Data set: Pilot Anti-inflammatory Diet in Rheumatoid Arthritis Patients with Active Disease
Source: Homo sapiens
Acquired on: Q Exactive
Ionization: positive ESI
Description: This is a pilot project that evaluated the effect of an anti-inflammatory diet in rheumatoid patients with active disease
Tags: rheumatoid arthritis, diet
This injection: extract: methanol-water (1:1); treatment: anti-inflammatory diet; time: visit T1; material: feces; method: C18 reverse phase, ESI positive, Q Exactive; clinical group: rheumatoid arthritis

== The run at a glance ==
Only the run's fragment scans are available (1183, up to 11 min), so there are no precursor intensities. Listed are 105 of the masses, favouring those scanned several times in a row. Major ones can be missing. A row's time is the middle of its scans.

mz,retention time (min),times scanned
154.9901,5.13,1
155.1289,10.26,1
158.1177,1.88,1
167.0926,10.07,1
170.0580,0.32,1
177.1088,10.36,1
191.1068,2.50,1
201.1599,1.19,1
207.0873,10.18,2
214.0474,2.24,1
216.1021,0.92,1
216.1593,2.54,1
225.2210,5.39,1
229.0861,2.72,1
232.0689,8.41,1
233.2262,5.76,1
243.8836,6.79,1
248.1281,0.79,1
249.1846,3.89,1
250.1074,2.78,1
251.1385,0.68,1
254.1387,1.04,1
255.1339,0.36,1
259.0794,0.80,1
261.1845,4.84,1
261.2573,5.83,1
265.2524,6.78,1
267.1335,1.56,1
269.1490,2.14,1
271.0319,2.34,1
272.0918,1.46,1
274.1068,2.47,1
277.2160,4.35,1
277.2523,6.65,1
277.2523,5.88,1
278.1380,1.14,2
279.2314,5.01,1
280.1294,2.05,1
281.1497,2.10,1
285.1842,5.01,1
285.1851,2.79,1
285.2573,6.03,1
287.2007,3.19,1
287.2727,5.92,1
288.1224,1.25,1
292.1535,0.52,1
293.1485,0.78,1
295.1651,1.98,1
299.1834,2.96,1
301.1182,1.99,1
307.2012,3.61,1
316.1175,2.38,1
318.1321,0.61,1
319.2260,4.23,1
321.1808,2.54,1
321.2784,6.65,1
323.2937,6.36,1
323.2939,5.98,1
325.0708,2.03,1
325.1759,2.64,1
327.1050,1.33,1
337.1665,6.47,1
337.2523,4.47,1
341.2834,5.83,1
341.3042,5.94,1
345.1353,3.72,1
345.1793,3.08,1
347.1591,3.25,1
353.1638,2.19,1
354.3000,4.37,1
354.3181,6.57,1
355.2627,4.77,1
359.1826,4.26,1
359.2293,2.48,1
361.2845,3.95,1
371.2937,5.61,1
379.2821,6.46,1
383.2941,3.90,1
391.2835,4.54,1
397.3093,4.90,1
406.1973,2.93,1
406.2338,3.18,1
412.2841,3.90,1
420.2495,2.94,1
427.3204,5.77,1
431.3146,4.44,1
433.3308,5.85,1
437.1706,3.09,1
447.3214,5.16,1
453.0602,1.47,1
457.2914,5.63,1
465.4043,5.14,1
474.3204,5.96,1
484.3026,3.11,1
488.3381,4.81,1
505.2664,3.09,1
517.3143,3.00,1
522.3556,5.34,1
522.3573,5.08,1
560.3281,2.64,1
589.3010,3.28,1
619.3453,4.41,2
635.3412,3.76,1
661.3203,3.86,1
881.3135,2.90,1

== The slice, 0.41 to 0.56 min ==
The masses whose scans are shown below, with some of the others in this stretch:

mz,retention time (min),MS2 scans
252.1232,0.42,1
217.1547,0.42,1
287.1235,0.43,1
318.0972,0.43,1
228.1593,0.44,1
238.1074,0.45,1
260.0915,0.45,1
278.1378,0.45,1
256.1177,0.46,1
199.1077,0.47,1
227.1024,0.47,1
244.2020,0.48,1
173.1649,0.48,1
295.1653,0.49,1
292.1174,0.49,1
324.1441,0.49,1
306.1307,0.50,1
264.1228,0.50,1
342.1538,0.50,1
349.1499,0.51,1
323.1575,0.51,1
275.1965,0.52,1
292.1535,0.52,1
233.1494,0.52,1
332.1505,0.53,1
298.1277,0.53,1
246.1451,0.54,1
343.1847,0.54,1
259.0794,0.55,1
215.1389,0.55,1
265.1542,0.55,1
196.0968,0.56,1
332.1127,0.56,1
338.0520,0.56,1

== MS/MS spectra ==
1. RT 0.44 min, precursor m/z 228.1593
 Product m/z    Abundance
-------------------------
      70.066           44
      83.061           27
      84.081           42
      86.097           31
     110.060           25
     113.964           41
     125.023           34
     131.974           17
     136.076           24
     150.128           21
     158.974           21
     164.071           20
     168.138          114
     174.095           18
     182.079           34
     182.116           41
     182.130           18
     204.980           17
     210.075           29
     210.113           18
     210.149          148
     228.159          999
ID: Ion formula C12H22NO3+; adduct and structure open. Confidence 0.98.

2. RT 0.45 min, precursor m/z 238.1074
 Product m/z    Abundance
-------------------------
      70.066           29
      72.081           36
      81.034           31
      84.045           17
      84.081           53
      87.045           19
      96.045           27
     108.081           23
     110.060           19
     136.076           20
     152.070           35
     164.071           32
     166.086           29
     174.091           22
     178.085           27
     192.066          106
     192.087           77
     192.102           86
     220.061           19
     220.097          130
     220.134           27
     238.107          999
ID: Ion formula C12H16NO4+; adduct and structure open. Confidence 0.98.

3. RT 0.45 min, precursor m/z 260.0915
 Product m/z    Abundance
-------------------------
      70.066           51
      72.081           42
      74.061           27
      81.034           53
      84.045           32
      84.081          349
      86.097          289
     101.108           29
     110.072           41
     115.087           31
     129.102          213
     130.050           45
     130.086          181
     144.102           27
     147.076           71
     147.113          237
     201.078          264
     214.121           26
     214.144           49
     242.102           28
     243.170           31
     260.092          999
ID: Tentative composition C14H14NO4+. This spectrum alone may not be enough to confirm it.

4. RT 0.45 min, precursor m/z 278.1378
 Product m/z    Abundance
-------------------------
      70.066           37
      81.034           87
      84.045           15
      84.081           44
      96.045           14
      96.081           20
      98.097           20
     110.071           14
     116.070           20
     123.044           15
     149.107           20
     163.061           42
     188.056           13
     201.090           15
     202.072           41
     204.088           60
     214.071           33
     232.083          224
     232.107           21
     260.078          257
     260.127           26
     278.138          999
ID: Mass differences fit H2O to 260.127. Fragments with one fitting formula: 98.097 C6H12N+, 96.081 C6H10N+, 84.081 C5H10N+, 81.034 C5H5O+, 70.066 C4H8N+. Often a marker: 84.081 (lysine or pipecolate immonium); isomers are possible. No confident formula. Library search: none.

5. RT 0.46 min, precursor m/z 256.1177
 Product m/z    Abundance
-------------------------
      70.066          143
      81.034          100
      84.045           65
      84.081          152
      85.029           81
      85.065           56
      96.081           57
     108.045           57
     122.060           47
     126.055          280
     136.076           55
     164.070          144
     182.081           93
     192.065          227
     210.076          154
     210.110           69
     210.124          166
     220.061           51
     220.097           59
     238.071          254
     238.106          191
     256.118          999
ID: Mass differences fit 2 H2O to 220.097, C2H6O to 210.076. Tentative composition C12H18NO5+. Confidence 0.66.

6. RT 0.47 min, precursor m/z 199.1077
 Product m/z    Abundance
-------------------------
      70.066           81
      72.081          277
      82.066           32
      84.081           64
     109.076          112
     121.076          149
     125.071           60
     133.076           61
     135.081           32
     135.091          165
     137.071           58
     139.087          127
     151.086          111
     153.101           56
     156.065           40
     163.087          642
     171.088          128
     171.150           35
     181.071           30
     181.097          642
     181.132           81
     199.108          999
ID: C9H15N2O3+; most likely C9H14N2O3 as [M+H]+. No structure assigned. Confidence 0.94. Class: Diazines.
Possible structures for C9H14N2O3 [M+H]+ (probability):
2-Methyl-3-(2',3',4'-trihydroxybutyl)pyrazine, Cc1nccnc1CC(O)C(O)CO (0.26)
4-(6-methylpyrazin-2-yl)butane-1,2,3-triol, Cc1cncc(CC(O)C(O)CO)n1 (0.22)
something else (0.52)

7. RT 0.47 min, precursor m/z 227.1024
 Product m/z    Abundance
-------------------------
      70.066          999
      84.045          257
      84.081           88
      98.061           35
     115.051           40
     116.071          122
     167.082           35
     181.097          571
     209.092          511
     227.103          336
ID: Ion formula C10H15N2O4+; adduct and structure open. Confidence 1.00. Class: Carboxylic acids and derivatives.

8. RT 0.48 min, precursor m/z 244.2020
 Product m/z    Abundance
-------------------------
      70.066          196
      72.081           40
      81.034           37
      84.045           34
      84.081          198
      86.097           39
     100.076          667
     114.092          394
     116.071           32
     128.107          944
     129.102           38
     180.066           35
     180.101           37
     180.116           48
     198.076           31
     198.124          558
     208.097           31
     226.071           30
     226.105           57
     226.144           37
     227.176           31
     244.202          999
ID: Ion formula C12H26N3O2+; adduct and structure open. Confidence 0.99.

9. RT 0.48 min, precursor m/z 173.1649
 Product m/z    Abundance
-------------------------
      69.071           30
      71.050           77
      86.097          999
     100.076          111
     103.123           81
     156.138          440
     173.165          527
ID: C9H21N2O+; most likely C9H20N2O as [M+H]+. No structure assigned. Confidence 0.99. Class: Carboximidic acids and derivatives.
Possible structures for C9H20N2O [M+H]+ (probability):
N-(5-aminopentyl)butanamide, CCCC(=O)NCCCCCN (in silico) (0.11)
N-(5-aminopentyl)-2-methylpropanamide, CC(C)C(=O)NCCCCCN (0.05)
something else (0.84)

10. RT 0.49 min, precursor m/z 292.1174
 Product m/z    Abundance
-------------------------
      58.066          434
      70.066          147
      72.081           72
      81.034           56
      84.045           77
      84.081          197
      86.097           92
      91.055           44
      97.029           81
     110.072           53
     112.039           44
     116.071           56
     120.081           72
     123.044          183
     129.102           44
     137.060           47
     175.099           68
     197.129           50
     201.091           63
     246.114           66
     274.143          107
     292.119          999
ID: Mass differences fit CH2O2 to 246.114. Tentative composition C15H18NO5+. Confidence 0.53.

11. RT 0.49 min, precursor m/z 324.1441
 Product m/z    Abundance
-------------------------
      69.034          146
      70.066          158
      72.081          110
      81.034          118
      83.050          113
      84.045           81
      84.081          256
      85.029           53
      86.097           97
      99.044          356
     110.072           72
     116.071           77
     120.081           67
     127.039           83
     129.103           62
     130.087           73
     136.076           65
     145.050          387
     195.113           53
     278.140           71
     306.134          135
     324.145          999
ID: Tentative composition C16H22NO6+. Confidence 0.53.

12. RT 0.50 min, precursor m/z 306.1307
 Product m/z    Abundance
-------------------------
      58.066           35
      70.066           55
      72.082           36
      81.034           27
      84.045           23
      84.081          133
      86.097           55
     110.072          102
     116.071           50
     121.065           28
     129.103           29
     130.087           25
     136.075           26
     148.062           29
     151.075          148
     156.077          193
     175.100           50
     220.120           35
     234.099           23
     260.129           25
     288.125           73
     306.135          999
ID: Fragments with one fitting formula: 156.077 C6H10N3O2+, 148.062 C6H6N5+, 116.071 C5H10NO2+, 110.072 C5H8N3+, 84.081 C5H10N+. Often a marker: 110.072 (histidine immonium), 84.081 (lysine or pipecolate immonium); isomers are possible. Candidate ion formulas, none certain: C12H16N7O3+, score 0.09. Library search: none.

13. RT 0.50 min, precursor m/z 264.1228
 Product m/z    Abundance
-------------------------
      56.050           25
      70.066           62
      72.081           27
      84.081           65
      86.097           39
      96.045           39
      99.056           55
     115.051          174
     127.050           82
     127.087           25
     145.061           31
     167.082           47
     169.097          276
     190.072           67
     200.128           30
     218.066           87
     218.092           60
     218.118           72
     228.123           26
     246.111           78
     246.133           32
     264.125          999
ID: Mass differences fit CH2O2 to 218.118. Fragments with one fitting formula: 169.097 C8H13N2O2+, 127.050 C5H7N2O2+, 115.051 C4H7N2O2+, 84.081 C5H10N+, 70.066 C4H8N+. Often a marker: 84.081 (lysine or pipecolate immonium), 70.066 (proline immonium); isomers are possible. No confident formula. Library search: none.

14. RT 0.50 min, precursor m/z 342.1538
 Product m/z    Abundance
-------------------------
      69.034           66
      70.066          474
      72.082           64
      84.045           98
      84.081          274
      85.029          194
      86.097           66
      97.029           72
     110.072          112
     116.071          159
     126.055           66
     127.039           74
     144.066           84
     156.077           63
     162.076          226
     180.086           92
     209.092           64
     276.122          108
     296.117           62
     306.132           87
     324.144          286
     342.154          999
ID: Tentative composition C16H24NO7+. Confidence 0.57.
Possible structures for C16H23NO7 [M+H]+ (probability):
CC(C)(C)OC(=O)N1CCCC1C(O)=C1C(=O)OC(C)(C)OC1=O (0.15)
something else (0.85)

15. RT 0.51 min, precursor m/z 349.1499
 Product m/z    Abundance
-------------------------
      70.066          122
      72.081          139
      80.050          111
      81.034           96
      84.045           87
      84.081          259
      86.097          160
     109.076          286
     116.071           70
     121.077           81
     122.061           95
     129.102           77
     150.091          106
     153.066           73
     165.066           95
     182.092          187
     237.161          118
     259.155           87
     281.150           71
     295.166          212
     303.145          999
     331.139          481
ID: Mass differences fit CH2O2 to 303.145. Tentative composition C16H21N4O5+. This ion alone may not settle the call. Confidence 0.55.

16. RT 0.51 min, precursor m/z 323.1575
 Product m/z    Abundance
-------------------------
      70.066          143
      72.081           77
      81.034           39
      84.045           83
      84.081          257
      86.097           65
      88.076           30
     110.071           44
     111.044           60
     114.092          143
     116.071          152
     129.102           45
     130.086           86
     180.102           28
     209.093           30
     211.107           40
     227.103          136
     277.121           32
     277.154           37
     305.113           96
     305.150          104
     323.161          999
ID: Fragments with one fitting formula: 130.086 C6H12NO2+, 116.071 C5H10NO2+, 114.092 C6H12NO+, 84.081 C5H10N+, 70.066 C4H8N+. Often a marker: 84.081 (lysine or pipecolate immonium), 70.066 (proline immonium); isomers are possible. Candidate ion formulas, none certain: C14H24N2NaO5+, score 0.39. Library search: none.

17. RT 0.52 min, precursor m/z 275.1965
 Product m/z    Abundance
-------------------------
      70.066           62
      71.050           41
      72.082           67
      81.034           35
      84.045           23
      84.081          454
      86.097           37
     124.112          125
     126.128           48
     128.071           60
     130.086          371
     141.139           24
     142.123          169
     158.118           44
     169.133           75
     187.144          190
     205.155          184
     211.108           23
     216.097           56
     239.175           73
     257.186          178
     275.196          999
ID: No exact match. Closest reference: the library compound, CC(=O)NC(CCCCNC(C)CO)C(=O)O ([M+H]+ 247.1652), shifted by +28.0313 (+C2H4). 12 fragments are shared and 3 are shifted. Ion C13H27N2O4+, neutral C13H26N2O4. The link is tentative.

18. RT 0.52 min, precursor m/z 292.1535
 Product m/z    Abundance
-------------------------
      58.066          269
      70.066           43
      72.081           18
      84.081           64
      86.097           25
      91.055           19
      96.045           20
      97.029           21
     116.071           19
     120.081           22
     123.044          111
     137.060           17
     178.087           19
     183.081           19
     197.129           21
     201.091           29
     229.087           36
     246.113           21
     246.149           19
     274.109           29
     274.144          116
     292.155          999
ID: Mass differences fit H2O to 274.144, C3H9NO2 to 201.091. Fragments with one fitting formula: 123.044 C7H7O2+, 120.081 C8H10N+, 86.097 C5H12N+, 84.081 C5H10N+, 70.066 C4H8N+. Often a marker: 84.081 (lysine or pipecolate immonium), 70.066 (proline immonium); isomers are possible. No confident formula. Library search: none.

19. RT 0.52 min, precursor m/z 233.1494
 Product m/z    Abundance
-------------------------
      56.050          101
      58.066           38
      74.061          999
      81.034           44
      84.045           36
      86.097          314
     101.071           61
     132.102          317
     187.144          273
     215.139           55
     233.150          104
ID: Mass differences fit CH2O2 to 187.144. C10H21N2O4+; most likely C10H20N2O4 as [M+H]+. No structure assigned. Confidence 0.99. Class: Carboxylic acids and derivatives.

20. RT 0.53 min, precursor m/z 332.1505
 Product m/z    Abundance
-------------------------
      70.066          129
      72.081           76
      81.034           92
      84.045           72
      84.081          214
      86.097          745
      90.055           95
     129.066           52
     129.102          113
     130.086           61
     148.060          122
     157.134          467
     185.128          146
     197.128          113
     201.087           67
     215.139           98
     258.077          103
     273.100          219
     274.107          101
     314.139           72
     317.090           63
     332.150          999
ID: Fragments with one fitting formula: 129.102 C6H13N2O+, 86.097 C5H12N+, 84.081 C5H10N+, 70.066 C4H8N+. Often a marker: 86.097 (leucine or isoleucine immonium), 84.081 (lysine or pipecolate immonium), 70.066 (proline immonium); isomers are possible. Candidate ion formulas, none certain: C19H18N5O+, score 0.58. The first would be C19H17N5O as [M+H]+. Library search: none.

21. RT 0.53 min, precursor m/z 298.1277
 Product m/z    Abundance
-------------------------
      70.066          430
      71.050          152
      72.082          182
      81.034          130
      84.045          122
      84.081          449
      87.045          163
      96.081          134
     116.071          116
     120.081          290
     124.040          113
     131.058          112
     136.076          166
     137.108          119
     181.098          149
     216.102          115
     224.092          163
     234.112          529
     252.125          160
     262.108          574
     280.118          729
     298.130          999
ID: C14H20NO6+; most likely C14H19NO6 as [M+H]+. No structure assigned. Confidence 0.92.
Possible structures for C14H19NO6 [M+H]+ (probability):
O=C(O)C(Cc1ccccc1)NCC1(O)OCC(O)C1O (0.15)
O=C(O)C(Cc1ccccc1)NCC(=O)C(O)C(O)CO (0.13)
something else (0.72)

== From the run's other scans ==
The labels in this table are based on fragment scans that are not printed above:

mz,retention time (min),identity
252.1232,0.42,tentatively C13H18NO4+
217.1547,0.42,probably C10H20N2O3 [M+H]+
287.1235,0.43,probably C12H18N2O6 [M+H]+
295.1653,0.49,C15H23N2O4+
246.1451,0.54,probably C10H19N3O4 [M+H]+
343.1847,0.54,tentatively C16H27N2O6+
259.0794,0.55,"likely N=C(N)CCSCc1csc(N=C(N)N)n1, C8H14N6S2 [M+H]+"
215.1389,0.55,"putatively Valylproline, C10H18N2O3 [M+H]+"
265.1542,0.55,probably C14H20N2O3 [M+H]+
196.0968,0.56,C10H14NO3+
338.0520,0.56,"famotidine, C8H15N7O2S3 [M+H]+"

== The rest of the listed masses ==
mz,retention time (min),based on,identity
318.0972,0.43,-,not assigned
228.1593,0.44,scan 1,C12H22NO3+
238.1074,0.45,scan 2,C12H16NO4+
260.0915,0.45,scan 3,tentatively C14H14NO4+
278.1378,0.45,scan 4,not assigned
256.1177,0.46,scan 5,tentatively C12H18NO5+
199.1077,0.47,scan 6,probably C9H14N2O3 [M+H]+
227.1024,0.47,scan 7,C10H15N2O4+
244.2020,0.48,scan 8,C12H26N3O2+
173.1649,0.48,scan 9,probably C9H20N2O [M+H]+
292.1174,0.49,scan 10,tentatively C15H18NO5+
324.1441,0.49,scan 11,tentatively C16H22NO6+
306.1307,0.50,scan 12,not assigned
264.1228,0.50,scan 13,not assigned
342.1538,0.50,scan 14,tentatively C16H24NO7+
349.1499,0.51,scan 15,tentatively C16H21N4O5+
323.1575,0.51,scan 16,not assigned
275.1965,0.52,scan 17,probably C13H26N2O4 [M+H]+
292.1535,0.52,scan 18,not assigned
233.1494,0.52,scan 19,probably C10H20N2O4 [M+H]+
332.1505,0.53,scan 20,not assigned
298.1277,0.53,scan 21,probably C14H19NO6 [M+H]+
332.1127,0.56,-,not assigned